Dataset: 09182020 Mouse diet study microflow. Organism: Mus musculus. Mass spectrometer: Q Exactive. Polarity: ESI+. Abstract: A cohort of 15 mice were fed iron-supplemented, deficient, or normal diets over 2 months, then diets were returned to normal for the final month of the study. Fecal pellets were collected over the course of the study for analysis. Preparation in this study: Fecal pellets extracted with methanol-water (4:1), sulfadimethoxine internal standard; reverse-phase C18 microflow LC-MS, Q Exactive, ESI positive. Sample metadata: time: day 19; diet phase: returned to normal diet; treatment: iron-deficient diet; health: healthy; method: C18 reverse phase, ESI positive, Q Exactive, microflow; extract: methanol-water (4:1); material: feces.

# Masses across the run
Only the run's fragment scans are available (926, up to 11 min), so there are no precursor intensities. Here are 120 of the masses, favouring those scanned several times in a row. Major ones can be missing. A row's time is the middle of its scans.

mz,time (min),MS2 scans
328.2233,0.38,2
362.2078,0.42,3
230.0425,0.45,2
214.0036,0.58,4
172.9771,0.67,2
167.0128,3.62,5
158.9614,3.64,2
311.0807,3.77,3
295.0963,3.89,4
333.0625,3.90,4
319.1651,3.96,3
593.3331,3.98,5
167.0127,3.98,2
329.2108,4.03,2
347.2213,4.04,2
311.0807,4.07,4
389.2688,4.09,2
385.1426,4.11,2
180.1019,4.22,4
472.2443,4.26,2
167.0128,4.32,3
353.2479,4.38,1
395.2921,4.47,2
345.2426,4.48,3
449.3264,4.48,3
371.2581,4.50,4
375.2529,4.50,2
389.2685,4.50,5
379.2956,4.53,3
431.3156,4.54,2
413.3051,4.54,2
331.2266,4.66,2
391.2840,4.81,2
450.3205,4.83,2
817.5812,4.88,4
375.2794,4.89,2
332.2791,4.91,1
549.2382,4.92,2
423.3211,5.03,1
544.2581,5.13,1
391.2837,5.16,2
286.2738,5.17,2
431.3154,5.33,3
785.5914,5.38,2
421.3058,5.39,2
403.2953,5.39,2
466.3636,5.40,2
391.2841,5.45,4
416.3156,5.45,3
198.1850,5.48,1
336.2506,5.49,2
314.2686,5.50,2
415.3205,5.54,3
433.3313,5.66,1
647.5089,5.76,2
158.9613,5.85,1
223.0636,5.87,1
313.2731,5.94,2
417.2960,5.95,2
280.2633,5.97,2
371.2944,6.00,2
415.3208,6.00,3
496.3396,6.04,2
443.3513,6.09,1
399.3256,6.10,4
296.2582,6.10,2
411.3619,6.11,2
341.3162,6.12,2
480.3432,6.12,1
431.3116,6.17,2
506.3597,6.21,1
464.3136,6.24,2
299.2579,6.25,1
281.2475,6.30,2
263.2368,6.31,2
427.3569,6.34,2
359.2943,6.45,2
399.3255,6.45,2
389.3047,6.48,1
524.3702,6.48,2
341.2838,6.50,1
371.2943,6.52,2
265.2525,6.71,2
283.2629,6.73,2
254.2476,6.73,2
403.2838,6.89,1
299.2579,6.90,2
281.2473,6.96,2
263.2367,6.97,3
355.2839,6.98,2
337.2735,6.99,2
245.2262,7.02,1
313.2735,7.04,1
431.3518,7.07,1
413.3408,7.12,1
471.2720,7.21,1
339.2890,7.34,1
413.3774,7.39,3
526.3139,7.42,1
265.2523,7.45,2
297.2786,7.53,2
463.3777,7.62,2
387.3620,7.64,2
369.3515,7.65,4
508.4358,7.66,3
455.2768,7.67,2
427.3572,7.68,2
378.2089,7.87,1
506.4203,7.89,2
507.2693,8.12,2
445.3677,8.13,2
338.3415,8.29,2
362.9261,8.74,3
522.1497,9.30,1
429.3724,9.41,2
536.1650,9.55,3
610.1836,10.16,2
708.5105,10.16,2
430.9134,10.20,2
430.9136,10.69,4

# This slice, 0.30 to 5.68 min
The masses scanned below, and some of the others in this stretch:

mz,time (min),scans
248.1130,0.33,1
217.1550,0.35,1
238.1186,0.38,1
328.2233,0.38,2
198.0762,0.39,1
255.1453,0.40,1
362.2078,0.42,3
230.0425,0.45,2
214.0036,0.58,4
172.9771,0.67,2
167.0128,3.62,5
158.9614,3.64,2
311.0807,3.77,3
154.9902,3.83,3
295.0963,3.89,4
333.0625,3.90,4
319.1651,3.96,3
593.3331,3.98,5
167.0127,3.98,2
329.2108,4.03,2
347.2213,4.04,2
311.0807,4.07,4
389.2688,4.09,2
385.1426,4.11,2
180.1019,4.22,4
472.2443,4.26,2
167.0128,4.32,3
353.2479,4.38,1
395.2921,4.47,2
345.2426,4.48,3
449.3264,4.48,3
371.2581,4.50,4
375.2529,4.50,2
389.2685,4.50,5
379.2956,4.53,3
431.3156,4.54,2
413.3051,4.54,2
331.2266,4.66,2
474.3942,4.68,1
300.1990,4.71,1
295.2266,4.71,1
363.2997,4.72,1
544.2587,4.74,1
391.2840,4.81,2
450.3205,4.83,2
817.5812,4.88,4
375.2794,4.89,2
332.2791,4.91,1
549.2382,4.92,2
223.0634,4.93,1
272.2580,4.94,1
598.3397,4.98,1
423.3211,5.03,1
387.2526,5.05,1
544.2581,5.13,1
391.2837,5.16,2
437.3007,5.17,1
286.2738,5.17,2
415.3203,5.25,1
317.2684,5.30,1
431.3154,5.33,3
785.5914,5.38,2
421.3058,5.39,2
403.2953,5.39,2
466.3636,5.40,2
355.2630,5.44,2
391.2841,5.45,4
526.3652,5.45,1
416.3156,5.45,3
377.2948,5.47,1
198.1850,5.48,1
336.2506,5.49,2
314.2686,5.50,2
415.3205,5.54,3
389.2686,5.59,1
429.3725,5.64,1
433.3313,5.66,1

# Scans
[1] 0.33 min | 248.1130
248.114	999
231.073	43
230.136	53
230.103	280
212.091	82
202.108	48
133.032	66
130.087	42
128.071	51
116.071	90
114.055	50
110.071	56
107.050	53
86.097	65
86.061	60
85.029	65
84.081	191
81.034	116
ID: Ion C10H18NO6+, likely [M+H]+ of C10H17NO6; structure open.
Annotated peaks:
  248.114 = C10H18NO6+ precursor
  230.103 = C10H16NO5+ loss of H2O
  212.091 = C10H14NO4+ loss of 2 H2O
  202.108 = C9H16NO4+ loss of CH2O2
  130.087 = C6H12NO2+
  128.071 = C6H10NO2+
  116.071 = C5H10NO2+
  114.055 = C5H8NO2+
  107.050 = C7H7O+
  86.097 = C5H12N+
  86.061 = C4H8NO+
  85.029 = C4H5O2+
  84.081 = C5H10N+
  81.034 = C5H5O+
Possible structures for C10H17NO6 [M+H]+ (probability):
  O=C(NC1CC1)C1OC(CO)C(O)C(O)C1O, p=0.06
  OCC1OC2ON3CCC(O)C3C2C(O)C1O, p=0.05
  C=CC(=O)N(C)C1C(O)OC(CO)C(O)C1O, p=0.04
  1-[(2,3,4,5-tetrahydroxyoxan-2-yl)methyl]pyrrolidin-2-one, O=C1CCCN1CC1(O)OCC(O)C(O)C1O, p=0.03
  something else, p=0.82

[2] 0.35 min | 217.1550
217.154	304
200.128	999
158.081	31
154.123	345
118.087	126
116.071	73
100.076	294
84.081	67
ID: Ion C10H21N2O3+, likely [M+H]+ of C10H20N2O3; structure open. Class: Carboxylic acids and derivatives.
Annotated peaks:
  217.154 = C10H21N2O3+ precursor
  200.128 = C10H18NO3+ loss of NH3
  154.123 = C9H16NO+ loss of CH5NO2
  118.087 = C5H12NO2+ loss of C5H9NO
  116.071 = C5H10NO2+
  100.076 = C5H10NO+
  84.081 = C5H10N+
Possible structures for C10H20N2O3 [M+H]+ (probability):
  2-(5-aminopentanoylamino)-3-methylbutanoic acid, CC(C)C(NC(=O)CCCCN)C(=O)O, p=0.15
  something else, p=0.85

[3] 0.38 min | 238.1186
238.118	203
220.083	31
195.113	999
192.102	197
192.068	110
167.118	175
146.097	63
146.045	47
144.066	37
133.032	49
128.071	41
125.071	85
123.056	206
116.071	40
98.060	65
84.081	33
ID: Ion C11H16N3O3+, likely [M+H]+ of C11H15N3O3; structure open. Class: Carboxylic acids and derivatives. This scan alone may not settle the call.
Annotated peaks:
  238.118 = C11H16N3O3+ precursor
  195.113 = C10H15N2O2+ loss of HNCO
  167.118 = C9H15N2O+ loss of C2HNO2
  146.097 = C10H12N+ loss of CH4N2O3
  128.071 = C6H10NO2+
  125.071 = C6H9N2O+
  123.056 = C6H7N2O+
  116.071 = C5H10NO2+
  98.060 = C5H8NO+
Possible structures for C11H15N3O3 [M+H]+ (probability):
  O=C(O)C1CCCN1C(=O)CCc1c[nH]cn1 (in silico), p=0.16
  something else, p=0.84

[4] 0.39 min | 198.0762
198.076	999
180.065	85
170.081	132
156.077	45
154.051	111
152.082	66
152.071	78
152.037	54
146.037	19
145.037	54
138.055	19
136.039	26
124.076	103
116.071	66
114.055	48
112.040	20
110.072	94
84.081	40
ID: Composition C9H12NO4+; not identified further.
Annotated peaks:
  198.076 = C9H12NO4+ precursor
  180.065 = C9H10NO3+ loss of H2O
  170.081 = C8H12NO3+ loss of CO
  154.051 = C7H8NO3+ loss of C2H4O
  152.071 = C8H10NO2+ loss of CH2O2
  146.037 = C9H6O2+•
  138.055 = C7H8NO2+ loss of C2H4O2
  136.039 = C7H6NO2+ loss of C2H6O2
  124.076 = C7H10NO+ loss of C2H2O3
  116.071 = C5H10NO2+ loss of C4H2O2
  114.055 = C5H8NO2+ loss of C4H4O2
  112.040 = C5H6NO2+ loss of C4H6O2
  84.081 = C5H10N+
Possible structures (probability):
  Succinyl-L-proline, O=C(O)CCC(=O)N1CCCC1C(=O)O as [M+H-H2O]+, p=0.13
  O=CC=CC(=O)N1CCCC1C(=O)O as [M+H]+ (in silico), p=0.06
  something else, p=0.81

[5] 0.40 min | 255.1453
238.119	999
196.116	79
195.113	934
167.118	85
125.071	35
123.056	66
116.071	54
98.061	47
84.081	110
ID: Elutes with scan 3, and together they fit one molecule, C11H15N3O3, as [M+H]+ there and [M+NH4]+ here. That would make the ion C11H19N4O3+.
Annotated peaks:
  238.119 = C11H16N3O3+ loss of NH3
  195.113 = C10H15N2O2+ loss of CH4N2O
  167.118 = C9H15N2O+ loss of C2H4N2O2
  123.056 = C6H7N2O+
  116.071 = C5H10NO2+
  98.061 = C5H8NO+
  84.081 = C5H10N+
Possible structures for C11H18N4O3 [M+H]+ (probability):
  NC(=O)NCCCC1NC(=O)C2CCCN2C1=O (in silico), p=0.22
  something else, p=0.78

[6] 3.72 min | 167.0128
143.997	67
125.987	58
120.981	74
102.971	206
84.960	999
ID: Reads as inorganic or metal-containing ion.

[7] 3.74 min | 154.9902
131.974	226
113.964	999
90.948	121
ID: Reads as inorganic or metal-containing ion.

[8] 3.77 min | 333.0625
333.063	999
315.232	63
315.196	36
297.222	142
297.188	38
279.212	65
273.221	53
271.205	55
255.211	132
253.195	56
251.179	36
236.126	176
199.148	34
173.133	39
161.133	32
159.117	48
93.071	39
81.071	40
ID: Composition C12H14N4NaO4S+; not identified further. Another ion of the same compound would help confirm this.

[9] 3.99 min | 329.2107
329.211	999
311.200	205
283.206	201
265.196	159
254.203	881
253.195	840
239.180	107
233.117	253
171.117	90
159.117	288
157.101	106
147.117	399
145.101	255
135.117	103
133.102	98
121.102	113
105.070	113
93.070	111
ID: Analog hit: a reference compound | CC1(C(=O)O)CCCC2(C)C1CCC13CC(CCC21)C1(CO)OC31 | [M+H-H2O]+ | delta +12.0000 | +C. That gives C21H29O3+. The link is tentative.
Annotated peaks:
  329.211 = C21H29O3+ precursor
  283.206 = C20H27O+ loss of CH2O2
  265.196 = C20H25+ loss of CH2O2 + H2O
  254.203 = C19H26+•
  253.195 = C19H25+ loss of C2H4O3
  171.117 = C13H15+
  159.117 = C12H15+
  157.101 = C12H13+
  147.117 = C11H15+
  145.101 = C11H13+
  133.102 = C10H13+
  105.070 = C8H9+
  93.070 = C7H9+

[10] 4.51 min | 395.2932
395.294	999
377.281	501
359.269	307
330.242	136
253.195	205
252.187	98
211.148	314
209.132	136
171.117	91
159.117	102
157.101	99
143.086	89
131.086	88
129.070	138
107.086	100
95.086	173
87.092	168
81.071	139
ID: Composition C27H39O2+; not identified further. Class: Steroids and steroid derivatives. Possibly formed in the source.
Annotated peaks:
  395.294 = C27H39O2+ precursor
  253.195 = C19H25+
  252.187 = C19H24+•
  211.148 = C16H19+
  209.132 = C16H17+
  171.117 = C13H15+
  159.117 = C12H15+
  157.101 = C12H13+
  143.086 = C11H11+
  131.086 = C10H11+
  129.070 = C10H9+
  107.086 = C8H11+
  95.086 = C7H11+
  81.071 = C6H9+

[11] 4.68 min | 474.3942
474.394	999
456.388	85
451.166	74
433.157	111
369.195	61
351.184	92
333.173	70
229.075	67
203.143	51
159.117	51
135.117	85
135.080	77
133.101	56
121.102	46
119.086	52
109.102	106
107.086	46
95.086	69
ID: Composition C30H52NO3+; not identified further.
Annotated peaks:
  474.394 = C30H52NO3+ precursor
  203.143 = C14H19O+
  159.117 = C12H15+
  135.080 = C9H11O+
  133.101 = C10H13+
  119.086 = C9H11+
  109.102 = C8H13+
  107.086 = C8H11+
  95.086 = C7H11+

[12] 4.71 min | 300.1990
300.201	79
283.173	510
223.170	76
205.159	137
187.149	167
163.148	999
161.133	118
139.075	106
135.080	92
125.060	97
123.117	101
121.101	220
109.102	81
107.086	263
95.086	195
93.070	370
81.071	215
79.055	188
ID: Composition C16H30NO2S+; not identified further.
Annotated peaks:
  300.201 = C16H30NO2S+ precursor
  283.173 = C16H27O2S+ loss of NH3
  223.170 = C14H23O2+ loss of C2H7NS
  205.159 = C14H21O+
  187.149 = C14H19+
  163.148 = C12H19+
  161.133 = C12H17+
  139.075 = C8H11O2+
  135.080 = C9H11O+
  125.060 = C7H9O2+
  123.117 = C9H15+
  109.102 = C8H13+
  107.086 = C8H11+
  95.086 = C7H11+
  93.070 = C7H9+
  81.071 = C6H9+
  79.055 = C6H7+

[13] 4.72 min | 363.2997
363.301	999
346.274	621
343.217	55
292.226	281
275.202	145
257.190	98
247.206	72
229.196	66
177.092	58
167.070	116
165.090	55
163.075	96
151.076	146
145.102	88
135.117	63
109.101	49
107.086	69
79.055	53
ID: Composition C22H39N2O2+; not identified further.
Annotated peaks:
  363.301 = C22H39N2O2+ precursor
  346.274 = C22H36NO2+ loss of NH3
  247.206 = C17H27O+
  229.196 = C17H25+
  177.092 = C11H13O2+
  165.090 = C10H13O2+
  163.075 = C10H11O2+
  151.076 = C9H11O2+
  145.102 = C11H13+
  109.101 = C8H13+
  107.086 = C8H11+
  79.055 = C6H7+

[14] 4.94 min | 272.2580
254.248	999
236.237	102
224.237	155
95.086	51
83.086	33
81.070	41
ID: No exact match. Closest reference: 1-(hydroxyamino)pentadecan-2-ol, CCCCCCCCCCCCCC(O)CNO ([M+H]+ 260.2584), shifted by +12.0000 (+C). That gives C16H33NO2 ([M+H]+). The scaffold is a hypothesis.
Annotated peaks:
  254.248 = C16H32NO+ loss of H2O
  236.237 = C16H30N+ loss of 2 H2O
  224.237 = C15H30N+ loss of CH4O2
  95.086 = C7H11+
  83.086 = C6H11+
  81.070 = C6H9+

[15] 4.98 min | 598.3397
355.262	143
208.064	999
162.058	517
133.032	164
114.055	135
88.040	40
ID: Ion C31H52NO8S+, likely [M+H]+ of C31H51NO8S; structure open. Class: Steroids and steroid derivatives.
Annotated peaks:
  208.064 = C7H14NO4S+
  162.058 = C6H12NO2S+
  133.032 = C5H9O2S+
  114.055 = C5H8NO2+
Possible structures for C31H51NO8S [M+H]+ (probability):
  CSCCC(NCC(=O)OC1CCC2(C)C(C1)CC(O)C1C2CC(O)C2(C)C(C(C)CCC(=O)O)CCC12)C(=O)O (in silico), p=0.17
  something else, p=0.83

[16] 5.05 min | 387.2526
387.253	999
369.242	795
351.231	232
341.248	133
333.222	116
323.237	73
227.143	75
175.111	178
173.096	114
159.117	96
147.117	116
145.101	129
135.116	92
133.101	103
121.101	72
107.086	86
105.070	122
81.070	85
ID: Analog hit: Muricholic acid | CC(CCC(=O)O)C1CCC2C3C(O)C(O)C4CC(O)CCC4(C)C3CCC12C | [M+H-2H2O]+ | delta +13.9793 | +O -H2. That gives C24H35O4+. The formula is firmer than the structure.
Annotated peaks:
  387.253 = C24H35O4+ precursor
  369.242 = C24H33O3+ loss of H2O
  333.222 = C24H29O+ loss of 3 H2O
  227.143 = C16H19O+
  175.111 = C12H15O+
  173.096 = C12H13O+
  159.117 = C12H15+
  147.117 = C11H15+
  145.101 = C11H13+
  133.101 = C10H13+
  107.086 = C8H11+
  105.070 = C8H9+
  81.070 = C6H9+

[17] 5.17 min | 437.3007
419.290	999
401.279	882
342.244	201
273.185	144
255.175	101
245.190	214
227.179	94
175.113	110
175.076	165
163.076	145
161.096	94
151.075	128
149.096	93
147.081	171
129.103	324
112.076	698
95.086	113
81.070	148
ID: Tentative composition C24H41N2O5+.
Annotated peaks:
  419.290 = C24H39N2O4+ loss of H2O
  401.279 = C24H37N2O3+ loss of 2 H2O
  342.244 = C22H32NO2+
  273.185 = C18H25O2+
  245.190 = C17H25O+
  227.179 = C17H23+
  175.113 = C12H15O+
  175.076 = C11H11O2+
  163.076 = C10H11O2+
  161.096 = C11H13O+
  151.075 = C9H11O2+
  149.096 = C10H13O+
  147.081 = C10H11O+
  129.103 = C6H13N2O+
  112.076 = C6H10NO+
  95.086 = C7H11+
  81.070 = C6H9+

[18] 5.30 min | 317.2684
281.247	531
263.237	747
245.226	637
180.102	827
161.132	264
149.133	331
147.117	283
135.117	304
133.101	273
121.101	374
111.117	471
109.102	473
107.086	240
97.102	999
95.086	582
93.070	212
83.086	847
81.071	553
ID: Ion C18H37O4+, likely [M+H]+ of C18H36O4; structure open. Class: Fatty Acyls.
Annotated peaks:
  281.247 = C18H33O2+ loss of 2 H2O
  263.237 = C18H31O+ loss of 3 H2O
  245.226 = C18H29+
  161.132 = C12H17+
  149.133 = C11H17+
  147.117 = C11H15+
  133.101 = C10H13+
  111.117 = C8H15+
  109.102 = C8H13+
  107.086 = C8H11+
  97.102 = C7H13+
  95.086 = C7H11+
  93.070 = C7H9+
  83.086 = C6H11+
  81.071 = C6H9+

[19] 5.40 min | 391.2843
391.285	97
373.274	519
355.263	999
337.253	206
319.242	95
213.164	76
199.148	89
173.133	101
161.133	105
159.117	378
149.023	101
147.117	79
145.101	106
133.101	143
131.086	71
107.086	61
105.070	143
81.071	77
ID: Ion C24H39O4+, likely [M+H]+ of C24H38O4; structure open. Class: Steroids and steroid derivatives.
Annotated peaks:
  391.285 = C24H39O4+ precursor
  373.274 = C24H37O3+ loss of H2O
  355.263 = C24H35O2+ loss of 2 H2O
  337.253 = C24H33O+ loss of 3 H2O
  319.242 = C24H31+
  213.164 = C16H21+
  199.148 = C15H19+
  173.133 = C13H17+
  161.133 = C12H17+
  159.117 = C12H15+
  149.023 = C8H5O3+
  147.117 = C11H15+
  145.101 = C11H13+
  133.101 = C10H13+
  131.086 = C10H11+
  107.086 = C8H11+
  105.070 = C8H9+
  81.071 = C6H9+
Possible structures for C24H38O4 [M+H]+ (probability):
  CC(CCC(=O)O)C1CCC2C3CC(=O)C4CC(O)CCC4(C)C3CCC12C, p=0.09
  3beta,7beta-Dihydroxychol-5-en-24-oic Acid, CC(CCC(=O)O)C1CCC2C3C(O)C=C4CC(O)CCC4(C)C3CCC12C, p=0.05
  something else, p=0.86

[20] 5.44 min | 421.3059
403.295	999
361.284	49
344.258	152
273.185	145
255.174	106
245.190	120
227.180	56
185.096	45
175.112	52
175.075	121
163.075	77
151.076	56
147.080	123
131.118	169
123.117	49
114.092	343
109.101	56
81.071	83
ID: Ion C24H41N2O4+, likely [M+H]+ of C24H40N2O4; structure open.
Annotated peaks:
  403.295 = C24H39N2O3+ loss of H2O
  361.284 = C22H37N2O2+ loss of C2H4O2
  344.258 = C22H34NO2+ loss of C2H7NO2
  273.185 = C18H25O2+
  245.190 = C17H25O+
  227.180 = C17H23+
  185.096 = C13H13O+
  175.112 = C12H15O+
  175.075 = C11H11O2+
  163.075 = C10H11O2+
  151.076 = C9H11O2+
  147.080 = C10H11O+
  131.118 = C6H15N2O+
  123.117 = C9H15+
  114.092 = C6H12NO+
  109.101 = C8H13+
  81.071 = C6H9+

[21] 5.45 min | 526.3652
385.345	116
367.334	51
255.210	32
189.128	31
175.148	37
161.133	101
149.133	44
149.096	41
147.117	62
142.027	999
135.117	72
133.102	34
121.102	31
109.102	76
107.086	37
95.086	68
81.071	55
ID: C29H53NO5P+ fits the precursor's mass; [M+H]+ of C29H52NO5P. Structure not assigned.
Annotated peaks:
  161.133 = C12H17+
  149.133 = C11H17+
  149.096 = C10H13O+
  147.117 = C11H15+
  142.027 = C2H9NO4P+
  109.102 = C8H13+
  95.086 = C7H11+
  81.071 = C6H9+

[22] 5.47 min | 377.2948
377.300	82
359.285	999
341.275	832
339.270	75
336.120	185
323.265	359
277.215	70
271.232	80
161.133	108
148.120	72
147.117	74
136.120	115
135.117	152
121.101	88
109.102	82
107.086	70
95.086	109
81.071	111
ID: Neutral losses: H2O to 359.285, 2 H2O to 341.275, 3 H2O to 323.265. Fragments with one fitting formula: 161.133 C12H17+, 109.102 C8H13+, 107.086 C8H11+, 95.086 C7H11+.

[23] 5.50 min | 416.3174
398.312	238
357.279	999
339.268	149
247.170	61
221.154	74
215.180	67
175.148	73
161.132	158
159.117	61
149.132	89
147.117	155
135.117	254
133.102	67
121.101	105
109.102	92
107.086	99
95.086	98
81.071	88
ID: Composition C26H42NO3+; not identified further. Class: Steroids and steroid derivatives.
Annotated peaks:
  357.279 = C24H37O2+ loss of C2H5NO
  339.268 = C24H35O+ loss of C2H7NO2
  247.170 = C16H23O2+
  221.154 = C14H21O2+
  215.180 = C16H23+
  175.148 = C13H19+
  161.132 = C12H17+
  159.117 = C12H15+
  149.132 = C11H17+
  147.117 = C11H15+
  133.102 = C10H13+
  109.102 = C8H13+
  107.086 = C8H11+
  95.086 = C7H11+
  81.071 = C6H9+

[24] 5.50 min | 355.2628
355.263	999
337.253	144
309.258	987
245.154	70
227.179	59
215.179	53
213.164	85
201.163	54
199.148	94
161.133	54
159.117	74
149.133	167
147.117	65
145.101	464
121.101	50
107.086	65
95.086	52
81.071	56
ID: Comes out with scan 19, and together they fit one molecule, C24H38O4, as [M+H]+ there and [M+H-2H2O]+ here. The ion is then C24H35O2+.
Annotated peaks:
  355.263 = C24H35O2+ precursor
  337.253 = C24H33O+ loss of H2O
  309.258 = C23H33+ loss of CH2O2
  245.154 = C16H21O2+
  227.179 = C17H23+
  215.179 = C16H23+
  213.164 = C16H21+
  201.163 = C15H21+
  199.148 = C15H19+
  161.133 = C12H17+
  159.117 = C12H15+
  149.133 = C11H17+
  147.117 = C11H15+
  145.101 = C11H13+
  107.086 = C8H11+
  95.086 = C7H11+
  81.071 = C6H9+

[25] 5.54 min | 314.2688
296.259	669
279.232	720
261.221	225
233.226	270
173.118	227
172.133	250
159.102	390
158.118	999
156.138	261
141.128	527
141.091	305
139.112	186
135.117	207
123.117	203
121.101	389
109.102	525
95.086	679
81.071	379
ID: Composition C18H36NO3+; not identified further. Class: Fatty Acyls.
Annotated peaks:
  296.259 = C18H34NO2+ loss of H2O
  279.232 = C18H31O2+ loss of H2O + NH3
  261.221 = C18H29O+ loss of 2 H2O + NH3
  233.226 = C17H29+
  173.118 = C9H17O3+
  172.133 = C9H18NO2+
  159.102 = C8H15O3+
  158.118 = C8H16NO2+
  156.138 = C9H18NO+
  141.128 = C9H17O+
  141.091 = C8H13O2+
  139.112 = C9H15O+
  123.117 = C9H15+
  109.102 = C8H13+
  95.086 = C7H11+
  81.071 = C6H9+

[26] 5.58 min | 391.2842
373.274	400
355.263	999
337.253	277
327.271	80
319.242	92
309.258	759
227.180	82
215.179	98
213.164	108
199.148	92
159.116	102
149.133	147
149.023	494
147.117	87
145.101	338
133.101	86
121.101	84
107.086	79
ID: [M+H]+, C24H38O4, CC(CCC(=O)O)C1CCC2C3CCC4CC(O)CCC4(C)C3CC(=O)C12C, 12-Ketolithocholic acid [level 2]. Class: Steroids and steroid derivatives.
Annotated peaks:
  373.274 = C24H37O3+ loss of H2O
  355.263 = C24H35O2+ loss of 2 H2O
  337.253 = C24H33O+ loss of 3 H2O
  319.242 = C24H31+
  309.258 = C23H33+
  227.180 = C17H23+
  215.179 = C16H23+
  213.164 = C16H21+
  199.148 = C15H19+
  159.116 = C12H15+
  149.133 = C11H17+
  147.117 = C11H15+
  145.101 = C11H13+
  133.101 = C10H13+
  107.086 = C8H11+

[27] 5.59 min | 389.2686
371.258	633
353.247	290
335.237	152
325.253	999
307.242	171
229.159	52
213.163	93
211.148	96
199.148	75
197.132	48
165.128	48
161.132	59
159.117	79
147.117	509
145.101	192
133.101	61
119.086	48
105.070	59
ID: Composition C24H37O4+; not identified further. Class: Steroids and steroid derivatives.
Annotated peaks:
  371.258 = C24H35O3+ loss of H2O
  353.247 = C24H33O2+ loss of 2 H2O
  335.237 = C24H31O+ loss of 3 H2O
  325.253 = C23H33O+ loss of CH2O2 + H2O
  307.242 = C23H31+
  229.159 = C16H21O+
  213.163 = C16H21+
  211.148 = C16H19+
  199.148 = C15H19+
  197.132 = C15H17+
  165.128 = C11H17O+
  161.132 = C12H17+
  159.117 = C12H15+
  147.117 = C11H15+
  145.101 = C11H13+
  133.101 = C10H13+
  119.086 = C9H11+
  105.070 = C8H9+

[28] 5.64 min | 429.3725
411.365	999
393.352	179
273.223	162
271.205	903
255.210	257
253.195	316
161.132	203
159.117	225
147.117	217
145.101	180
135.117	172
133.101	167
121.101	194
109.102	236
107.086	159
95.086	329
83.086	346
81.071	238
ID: Composition C29H49O2+; not identified further. Class: Steroids and steroid derivatives.
Annotated peaks:
  393.352 = C29H45+ loss of 2 H2O
  273.223 = C19H29O+
  271.205 = C19H27O+
  255.210 = C19H27+
  161.132 = C12H17+
  159.117 = C12H15+
  147.117 = C11H15+
  145.101 = C11H13+
  133.101 = C10H13+
  109.102 = C8H13+
  107.086 = C8H11+
  95.086 = C7H11+
  83.086 = C6H11+
  81.071 = C6H9+

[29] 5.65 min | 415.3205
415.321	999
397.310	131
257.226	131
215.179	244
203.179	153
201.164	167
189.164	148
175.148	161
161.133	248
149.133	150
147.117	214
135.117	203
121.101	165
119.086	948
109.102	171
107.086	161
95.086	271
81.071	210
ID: Composition C27H43O3+; not identified further. Class: Steroids and steroid derivatives.
Annotated peaks:
  415.321 = C27H43O3+ precursor
  397.310 = C27H41O2+ loss of H2O
  257.226 = C19H29+
  215.179 = C16H23+
  203.179 = C15H23+
  201.164 = C15H21+
  189.164 = C14H21+
  175.148 = C13H19+
  161.133 = C12H17+
  149.133 = C11H17+
  147.117 = C11H15+
  119.086 = C9H11+
  109.102 = C8H13+
  107.086 = C8H11+
  95.086 = C7H11+
  81.071 = C6H9+

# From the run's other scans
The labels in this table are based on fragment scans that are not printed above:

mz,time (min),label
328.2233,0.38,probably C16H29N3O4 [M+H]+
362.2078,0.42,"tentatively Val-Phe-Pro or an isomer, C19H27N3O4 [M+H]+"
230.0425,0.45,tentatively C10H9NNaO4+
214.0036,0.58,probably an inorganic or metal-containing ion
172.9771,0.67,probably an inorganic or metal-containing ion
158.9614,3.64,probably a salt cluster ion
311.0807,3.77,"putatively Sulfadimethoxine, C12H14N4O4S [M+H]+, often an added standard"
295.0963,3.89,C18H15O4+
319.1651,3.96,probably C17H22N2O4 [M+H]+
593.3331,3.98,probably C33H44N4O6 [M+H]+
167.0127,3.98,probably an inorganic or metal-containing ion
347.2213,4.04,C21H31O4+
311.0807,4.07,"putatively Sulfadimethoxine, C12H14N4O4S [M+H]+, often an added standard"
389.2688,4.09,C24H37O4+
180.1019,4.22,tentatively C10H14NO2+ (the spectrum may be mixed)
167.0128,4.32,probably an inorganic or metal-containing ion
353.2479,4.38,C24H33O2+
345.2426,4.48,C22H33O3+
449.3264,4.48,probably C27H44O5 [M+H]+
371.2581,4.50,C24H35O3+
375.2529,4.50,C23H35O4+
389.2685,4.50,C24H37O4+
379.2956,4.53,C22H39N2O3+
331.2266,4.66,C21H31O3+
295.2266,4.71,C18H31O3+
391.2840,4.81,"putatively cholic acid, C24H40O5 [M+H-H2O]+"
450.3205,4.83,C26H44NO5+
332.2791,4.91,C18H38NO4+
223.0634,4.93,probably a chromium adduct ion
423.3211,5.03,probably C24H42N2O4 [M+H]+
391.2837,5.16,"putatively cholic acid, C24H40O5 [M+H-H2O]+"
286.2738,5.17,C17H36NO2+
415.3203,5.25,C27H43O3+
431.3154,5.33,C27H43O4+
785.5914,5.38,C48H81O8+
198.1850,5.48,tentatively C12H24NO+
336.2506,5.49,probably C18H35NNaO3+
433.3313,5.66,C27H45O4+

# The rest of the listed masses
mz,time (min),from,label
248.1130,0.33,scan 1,probably C10H17NO6 [M+H]+
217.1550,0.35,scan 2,probably C10H20N2O3 [M+H]+
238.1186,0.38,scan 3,probably C11H15N3O3 [M+H]+
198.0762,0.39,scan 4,C9H12NO4+
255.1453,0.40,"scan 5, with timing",probably [M+NH4]+ of the molecule that gives 238.1186 (C11H15N3O3)
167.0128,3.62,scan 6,probably an inorganic or metal-containing ion
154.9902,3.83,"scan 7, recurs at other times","probably an inorganic or metal-containing ion (perhaps background, or a peak's tail)"
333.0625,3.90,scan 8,probably C12H14N4NaO4S+
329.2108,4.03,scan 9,C21H29O3+
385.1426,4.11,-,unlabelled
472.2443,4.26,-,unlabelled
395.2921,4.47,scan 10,C27H39O2+
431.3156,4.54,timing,probably [M+H-H2O]+ of the molecule that gives 449.3264 (C27H44O5)
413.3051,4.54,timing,probably [M+H-2H2O]+ of the molecule that gives 449.3264 (C27H44O5)
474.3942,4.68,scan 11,C30H52NO3+
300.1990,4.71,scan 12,C16H30NO2S+
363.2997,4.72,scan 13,C22H39N2O2+
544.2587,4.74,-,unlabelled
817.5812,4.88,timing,probably [2M+H]+ of the molecule that gives 391.2840 (putatively cholic acid)
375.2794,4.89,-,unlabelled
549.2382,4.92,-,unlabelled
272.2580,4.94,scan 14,probably C16H33NO2 [M+H]+
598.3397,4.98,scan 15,probably C31H51NO8S [M+H]+
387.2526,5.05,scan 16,C24H35O4+
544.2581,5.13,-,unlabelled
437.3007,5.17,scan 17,tentatively C24H41N2O5+
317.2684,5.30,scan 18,probably C18H36O4 [M+H]+
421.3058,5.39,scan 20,probably C24H40N2O4 [M+H]+
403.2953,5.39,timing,probably [M+H-H2O]+ of the molecule that gives 421.3058 (C24H40N2O4)
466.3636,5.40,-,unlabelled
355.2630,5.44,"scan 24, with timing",probably [M+H-2H2O]+ of the molecule that gives 391.2841 (putatively 12-Ketolithocholic acid)
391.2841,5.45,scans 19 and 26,"putatively 12-Ketolithocholic acid, C24H38O4 [M+H]+"
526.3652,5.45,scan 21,probably C29H52NO5P [M+H]+
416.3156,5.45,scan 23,C26H42NO3+
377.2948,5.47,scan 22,unlabelled
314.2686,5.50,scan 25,C18H36NO3+
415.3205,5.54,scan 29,C27H43O3+
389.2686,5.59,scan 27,C24H37O4+
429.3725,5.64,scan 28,C29H49O2+

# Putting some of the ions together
- At 0.38 min, 2 masses probably come from one molecule, C11H15N3O3: 238.1186 [M+H]+ and 255.1453 [M+NH4]+.
- At 4.48 min, 3 masses probably come from one molecule, C27H44O5: 449.3264 [M+H]+, 431.3156 [M+H-H2O]+ and 413.3051 [M+H-2H2O]+.
- At 4.81 min, 2 masses probably come from one molecule, putatively cholic acid (C24H40O5): 391.2840 [M+H-H2O]+ and 817.5812 [2M+H]+.
- At 5.39 min, 2 masses probably come from one molecule, C24H40N2O4: 421.3058 [M+H]+ and 403.2953 [M+H-H2O]+.
- At 5.45 min, 2 masses probably come from one molecule, putatively 12-Ketolithocholic acid (C24H38O4): 391.2841 [M+H]+ and 355.2630 [M+H-2H2O]+.